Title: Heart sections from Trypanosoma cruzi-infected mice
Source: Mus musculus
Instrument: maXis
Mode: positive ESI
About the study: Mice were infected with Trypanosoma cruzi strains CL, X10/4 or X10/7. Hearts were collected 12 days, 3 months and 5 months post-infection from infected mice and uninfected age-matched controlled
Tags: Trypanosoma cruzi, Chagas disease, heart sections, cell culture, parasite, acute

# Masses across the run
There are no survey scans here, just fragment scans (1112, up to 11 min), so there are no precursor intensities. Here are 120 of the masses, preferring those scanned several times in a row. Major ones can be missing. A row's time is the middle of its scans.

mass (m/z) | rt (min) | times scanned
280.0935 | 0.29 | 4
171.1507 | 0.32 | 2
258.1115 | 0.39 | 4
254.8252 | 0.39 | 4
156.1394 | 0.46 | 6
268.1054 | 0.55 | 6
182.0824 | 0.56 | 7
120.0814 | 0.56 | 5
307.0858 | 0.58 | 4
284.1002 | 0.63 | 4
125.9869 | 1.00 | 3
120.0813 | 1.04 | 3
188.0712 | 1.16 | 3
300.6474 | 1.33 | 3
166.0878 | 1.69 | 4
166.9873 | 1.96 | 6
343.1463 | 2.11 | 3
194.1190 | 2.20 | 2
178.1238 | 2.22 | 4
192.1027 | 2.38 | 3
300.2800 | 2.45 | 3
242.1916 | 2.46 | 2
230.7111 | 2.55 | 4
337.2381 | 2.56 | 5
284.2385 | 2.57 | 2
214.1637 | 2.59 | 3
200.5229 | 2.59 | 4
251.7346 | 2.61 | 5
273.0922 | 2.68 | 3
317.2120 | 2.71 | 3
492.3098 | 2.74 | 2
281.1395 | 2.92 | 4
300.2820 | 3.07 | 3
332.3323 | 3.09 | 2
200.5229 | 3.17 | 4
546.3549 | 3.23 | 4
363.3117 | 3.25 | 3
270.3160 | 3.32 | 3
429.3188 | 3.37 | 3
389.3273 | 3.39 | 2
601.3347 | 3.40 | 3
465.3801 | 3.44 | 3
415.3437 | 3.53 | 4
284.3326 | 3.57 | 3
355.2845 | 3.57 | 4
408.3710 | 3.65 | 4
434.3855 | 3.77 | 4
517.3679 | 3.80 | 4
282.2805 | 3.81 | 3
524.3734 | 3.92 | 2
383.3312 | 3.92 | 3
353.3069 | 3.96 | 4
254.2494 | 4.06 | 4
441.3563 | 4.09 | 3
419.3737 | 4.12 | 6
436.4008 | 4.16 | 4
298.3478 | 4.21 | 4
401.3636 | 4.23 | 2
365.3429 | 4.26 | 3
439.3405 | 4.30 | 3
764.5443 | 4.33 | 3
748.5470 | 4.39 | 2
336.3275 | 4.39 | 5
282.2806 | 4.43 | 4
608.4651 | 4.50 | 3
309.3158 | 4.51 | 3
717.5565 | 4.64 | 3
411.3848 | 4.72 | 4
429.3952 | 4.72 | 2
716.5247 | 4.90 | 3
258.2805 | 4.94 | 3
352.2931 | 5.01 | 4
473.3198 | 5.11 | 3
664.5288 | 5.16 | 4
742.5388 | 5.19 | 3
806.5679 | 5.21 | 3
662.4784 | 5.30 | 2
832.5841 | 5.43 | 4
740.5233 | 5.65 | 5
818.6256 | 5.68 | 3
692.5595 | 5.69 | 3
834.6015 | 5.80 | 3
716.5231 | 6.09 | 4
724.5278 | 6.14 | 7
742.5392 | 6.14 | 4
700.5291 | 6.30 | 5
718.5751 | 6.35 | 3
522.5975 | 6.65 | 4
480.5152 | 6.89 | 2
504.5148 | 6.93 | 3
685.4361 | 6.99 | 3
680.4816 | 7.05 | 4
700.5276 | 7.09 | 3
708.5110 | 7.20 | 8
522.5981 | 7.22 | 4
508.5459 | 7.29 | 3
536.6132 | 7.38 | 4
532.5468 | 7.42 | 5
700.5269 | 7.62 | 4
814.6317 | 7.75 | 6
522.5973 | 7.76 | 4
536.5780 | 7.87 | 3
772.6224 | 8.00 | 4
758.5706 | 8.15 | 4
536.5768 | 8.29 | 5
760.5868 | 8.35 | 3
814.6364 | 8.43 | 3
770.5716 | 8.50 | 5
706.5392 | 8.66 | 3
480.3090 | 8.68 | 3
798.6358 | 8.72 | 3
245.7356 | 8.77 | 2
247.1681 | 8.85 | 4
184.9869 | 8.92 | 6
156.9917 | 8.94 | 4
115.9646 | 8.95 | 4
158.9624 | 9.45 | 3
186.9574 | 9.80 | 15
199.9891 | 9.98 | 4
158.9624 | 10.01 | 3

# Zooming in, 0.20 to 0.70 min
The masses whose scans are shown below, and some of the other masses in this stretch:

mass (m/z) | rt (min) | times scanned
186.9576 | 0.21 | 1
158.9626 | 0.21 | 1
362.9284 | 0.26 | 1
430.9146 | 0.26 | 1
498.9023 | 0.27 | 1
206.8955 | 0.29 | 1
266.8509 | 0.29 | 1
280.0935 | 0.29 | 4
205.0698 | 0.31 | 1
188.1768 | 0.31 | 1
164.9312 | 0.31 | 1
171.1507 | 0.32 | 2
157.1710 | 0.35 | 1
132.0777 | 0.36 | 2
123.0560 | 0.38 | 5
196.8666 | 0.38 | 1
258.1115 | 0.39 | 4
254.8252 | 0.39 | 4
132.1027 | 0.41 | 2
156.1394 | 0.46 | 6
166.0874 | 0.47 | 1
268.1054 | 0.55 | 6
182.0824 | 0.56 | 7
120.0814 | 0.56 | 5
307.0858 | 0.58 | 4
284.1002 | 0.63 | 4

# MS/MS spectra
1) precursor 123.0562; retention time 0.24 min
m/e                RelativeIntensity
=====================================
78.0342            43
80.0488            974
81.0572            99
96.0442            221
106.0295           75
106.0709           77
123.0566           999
Likely Nicotinamide, NC(=O)c1cccnc1 (C6H6N2O, [M+H]+). Likely class: Pyridines and derivatives.
Peak formulas, by exact mass:
123.0566: precursor
106.0295: C6H4NO+ (NH3 lost)
96.0442: C5H6NO+ (HCN lost)
80.0488: C5H6N+ (HNCO lost)
78.0342: C5H4N+ (CH3NO lost)
Structure candidates for C6H6N2O [M+H]+, most likely first:
Nicotinamide, NC(=O)c1cccnc1, p=0.89
none of these, p=0.11

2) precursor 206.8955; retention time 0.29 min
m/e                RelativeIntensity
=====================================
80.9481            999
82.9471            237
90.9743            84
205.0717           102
Reads as inorganic or metal-containing ion.

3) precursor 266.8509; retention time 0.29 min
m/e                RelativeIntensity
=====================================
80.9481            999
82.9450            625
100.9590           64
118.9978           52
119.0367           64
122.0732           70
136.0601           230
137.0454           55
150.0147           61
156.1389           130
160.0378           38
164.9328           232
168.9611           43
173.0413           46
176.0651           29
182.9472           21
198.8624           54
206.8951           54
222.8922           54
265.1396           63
Reads as inorganic or metal-containing ion.

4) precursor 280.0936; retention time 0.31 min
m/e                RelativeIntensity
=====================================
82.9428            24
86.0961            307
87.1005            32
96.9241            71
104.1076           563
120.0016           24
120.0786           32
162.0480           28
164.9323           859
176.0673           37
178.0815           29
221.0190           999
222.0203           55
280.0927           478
Tentatively Glycero-3-phosphocholine, C[N+](C)(C)CCOP(=O)([O-])OCC(O)CO (C8H20NO6P, [M+Na]+).
Peak formulas, by exact mass:
280.0927: precursor
221.0190: C5H11NaO6P+ (C3H9N lost)
104.1076: C5H14NO+
86.0961: C5H12N+
Structure candidates for C8H20NO6P [M+Na]+, most likely first:
Glycero-3-phosphocholine, C[N+](C)(C)CCOP(=O)([O-])OCC(O)CO, p=0.67
beta-glycerylphosphocholine, C[N+](C)(C)CCOP(=O)([O-])OC(CO)CO, p=0.06
none of these, p=0.27

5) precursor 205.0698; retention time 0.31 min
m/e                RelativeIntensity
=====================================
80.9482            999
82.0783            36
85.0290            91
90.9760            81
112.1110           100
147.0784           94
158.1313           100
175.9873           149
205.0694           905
Ion formula probably C6H14NaO6+. A better scan would help confirm this. Some main peaks are unassigned, so the spectrum may be mixed.

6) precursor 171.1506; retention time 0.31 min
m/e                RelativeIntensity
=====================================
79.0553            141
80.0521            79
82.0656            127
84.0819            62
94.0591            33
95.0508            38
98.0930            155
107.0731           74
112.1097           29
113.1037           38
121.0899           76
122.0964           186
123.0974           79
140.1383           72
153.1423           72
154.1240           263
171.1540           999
Neutral losses: NH3 to 154.1240. By mass alone: 84.0819 C5H10N+, 82.0656 C5H8N+.

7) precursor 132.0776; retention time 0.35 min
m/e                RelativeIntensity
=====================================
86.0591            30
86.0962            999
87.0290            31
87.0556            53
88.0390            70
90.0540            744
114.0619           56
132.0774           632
Composition C4H10N3O2+; not identified further.

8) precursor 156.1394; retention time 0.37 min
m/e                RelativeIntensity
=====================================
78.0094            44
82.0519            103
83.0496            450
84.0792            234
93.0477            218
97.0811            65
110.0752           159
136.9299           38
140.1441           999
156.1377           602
Composition C9H18NO+; not identified further. A better scan would help confirm this.

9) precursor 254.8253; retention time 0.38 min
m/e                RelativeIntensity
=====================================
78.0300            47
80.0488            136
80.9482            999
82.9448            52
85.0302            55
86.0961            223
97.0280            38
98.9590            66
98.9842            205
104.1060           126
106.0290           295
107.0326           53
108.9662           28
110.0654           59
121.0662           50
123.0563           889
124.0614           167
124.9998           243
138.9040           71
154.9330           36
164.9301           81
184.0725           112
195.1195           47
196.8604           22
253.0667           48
Unknown.

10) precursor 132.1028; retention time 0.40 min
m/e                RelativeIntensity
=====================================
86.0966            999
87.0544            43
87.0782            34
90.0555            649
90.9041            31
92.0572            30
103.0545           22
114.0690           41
[M+H]+ of C6H13NO2; a weak lead is Leucine, CC(C)CC(N)C(=O)O or something close to it.
Peak formulas, by exact mass:
90.0555: C3H8NO2+ (C3H6 lost)
86.0966: C5H12N+ (CH2O2 lost)

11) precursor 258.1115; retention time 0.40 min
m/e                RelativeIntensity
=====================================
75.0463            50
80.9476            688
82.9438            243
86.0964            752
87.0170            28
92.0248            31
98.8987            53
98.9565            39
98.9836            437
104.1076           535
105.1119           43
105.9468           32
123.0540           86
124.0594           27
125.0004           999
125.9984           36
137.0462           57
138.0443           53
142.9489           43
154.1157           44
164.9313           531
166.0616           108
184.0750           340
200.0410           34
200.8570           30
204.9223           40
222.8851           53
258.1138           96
Composition C8H21NO6P+; not identified further.
Peak formulas, by exact mass:
258.1138: precursor
166.0616: C5H13NO3P+ (C3H8O3 lost)
104.1076: C5H14NO+
98.9836: H4O4P+
86.0964: C5H12N+

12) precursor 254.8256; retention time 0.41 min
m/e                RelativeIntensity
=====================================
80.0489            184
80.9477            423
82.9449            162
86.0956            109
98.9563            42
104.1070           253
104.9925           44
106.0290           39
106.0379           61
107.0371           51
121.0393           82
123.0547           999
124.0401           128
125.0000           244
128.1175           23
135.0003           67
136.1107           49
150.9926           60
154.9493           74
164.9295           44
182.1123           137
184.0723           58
Unassigned.

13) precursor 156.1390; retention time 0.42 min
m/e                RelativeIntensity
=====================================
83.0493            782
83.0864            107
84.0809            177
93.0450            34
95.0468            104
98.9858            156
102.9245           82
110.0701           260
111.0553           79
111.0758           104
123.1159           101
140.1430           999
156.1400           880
Ion formula probably C9H18NO+.

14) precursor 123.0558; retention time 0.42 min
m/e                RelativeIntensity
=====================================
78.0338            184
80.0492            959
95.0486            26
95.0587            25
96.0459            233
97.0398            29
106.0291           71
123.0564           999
Composition C6H7N2O+; not identified further.
Peak formulas, by exact mass:
123.0564: precursor
106.0291: C6H4NO+ (NH3 lost)
96.0459: C5H6NO+ (HCN lost)
80.0492: C5H6N+ (HNCO lost)
78.0338: C5H4N+ (CH3NO lost)

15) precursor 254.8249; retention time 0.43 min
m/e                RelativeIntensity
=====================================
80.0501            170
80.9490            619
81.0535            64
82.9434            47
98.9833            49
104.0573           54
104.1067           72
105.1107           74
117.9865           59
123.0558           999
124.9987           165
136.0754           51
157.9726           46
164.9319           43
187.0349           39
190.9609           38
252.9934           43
Not annotated.

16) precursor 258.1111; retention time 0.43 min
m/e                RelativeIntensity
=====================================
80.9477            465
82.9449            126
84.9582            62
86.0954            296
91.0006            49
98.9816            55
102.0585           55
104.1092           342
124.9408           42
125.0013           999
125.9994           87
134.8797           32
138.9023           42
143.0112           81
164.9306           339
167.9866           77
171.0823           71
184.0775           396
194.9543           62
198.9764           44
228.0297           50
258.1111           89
Ion formula probably C8H21NO6P+. Another ion of the same compound would help confirm this. Some main peaks are unassigned, so the spectrum may be mixed.

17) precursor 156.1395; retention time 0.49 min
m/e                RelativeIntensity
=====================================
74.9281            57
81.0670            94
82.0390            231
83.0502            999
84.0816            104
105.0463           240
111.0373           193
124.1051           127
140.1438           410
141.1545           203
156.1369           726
By mass alone: 140.1438 C9H18N+, 84.0816 C5H10N+. Formula candidates: C9H18NO+, score 0.26.

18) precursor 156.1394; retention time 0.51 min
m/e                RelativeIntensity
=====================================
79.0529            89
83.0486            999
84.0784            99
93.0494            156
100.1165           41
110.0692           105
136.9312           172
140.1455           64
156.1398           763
Composition C9H18NO+; not identified further.
Peak formulas, by exact mass:
156.1398: precursor
83.0486: C5H7O+ (C4H11N lost)
79.0529: C6H7+

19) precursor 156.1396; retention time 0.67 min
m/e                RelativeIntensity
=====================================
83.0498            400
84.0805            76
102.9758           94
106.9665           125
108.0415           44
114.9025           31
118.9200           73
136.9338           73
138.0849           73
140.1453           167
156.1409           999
By mass alone: 140.1453 C9H18N+, 84.0805 C5H10N+.

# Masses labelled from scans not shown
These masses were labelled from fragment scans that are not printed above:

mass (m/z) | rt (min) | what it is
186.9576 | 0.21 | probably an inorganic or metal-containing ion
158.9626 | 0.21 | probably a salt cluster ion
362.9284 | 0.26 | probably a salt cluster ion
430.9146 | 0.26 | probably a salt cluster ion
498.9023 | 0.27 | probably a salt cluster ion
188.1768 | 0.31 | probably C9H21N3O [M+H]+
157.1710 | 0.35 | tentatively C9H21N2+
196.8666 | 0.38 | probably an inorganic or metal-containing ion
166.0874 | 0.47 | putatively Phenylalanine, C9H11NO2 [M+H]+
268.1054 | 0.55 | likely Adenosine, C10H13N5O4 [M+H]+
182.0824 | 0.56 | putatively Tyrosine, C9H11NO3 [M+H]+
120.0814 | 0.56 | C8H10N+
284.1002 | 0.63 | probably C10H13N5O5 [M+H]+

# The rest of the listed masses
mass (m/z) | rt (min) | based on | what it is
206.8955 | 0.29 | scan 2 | probably an inorganic or metal-containing ion
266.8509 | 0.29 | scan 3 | probably an inorganic or metal-containing ion
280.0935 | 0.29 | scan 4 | tentatively Glycero-3-phosphocholine, C8H20NO6P [M+Na]+
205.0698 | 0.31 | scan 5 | tentatively C6H14NaO6+ (the spectrum may be mixed)
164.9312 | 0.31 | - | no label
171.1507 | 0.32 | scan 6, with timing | probably [M+H-NH3]+ of the molecule that gives 188.1768 (C9H21N3O)
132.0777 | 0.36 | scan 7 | probably C4H10N3O2+
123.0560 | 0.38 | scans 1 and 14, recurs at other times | likely Nicotinamide, C6H6N2O [M+H]+ (perhaps background, or a peak's tail)
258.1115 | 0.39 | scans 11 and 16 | C8H21NO6P+
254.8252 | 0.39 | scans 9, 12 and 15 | no label
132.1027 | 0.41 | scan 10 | tentatively Leucine or an isomer, C6H13NO2 [M+H]+
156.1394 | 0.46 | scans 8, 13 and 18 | probably C9H18NO+
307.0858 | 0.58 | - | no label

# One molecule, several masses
- At 0.31 min, 2 masses probably come from one molecule, C9H21N3O: 188.1768 [M+H]+ and 171.1507 [M+H-NH3]+.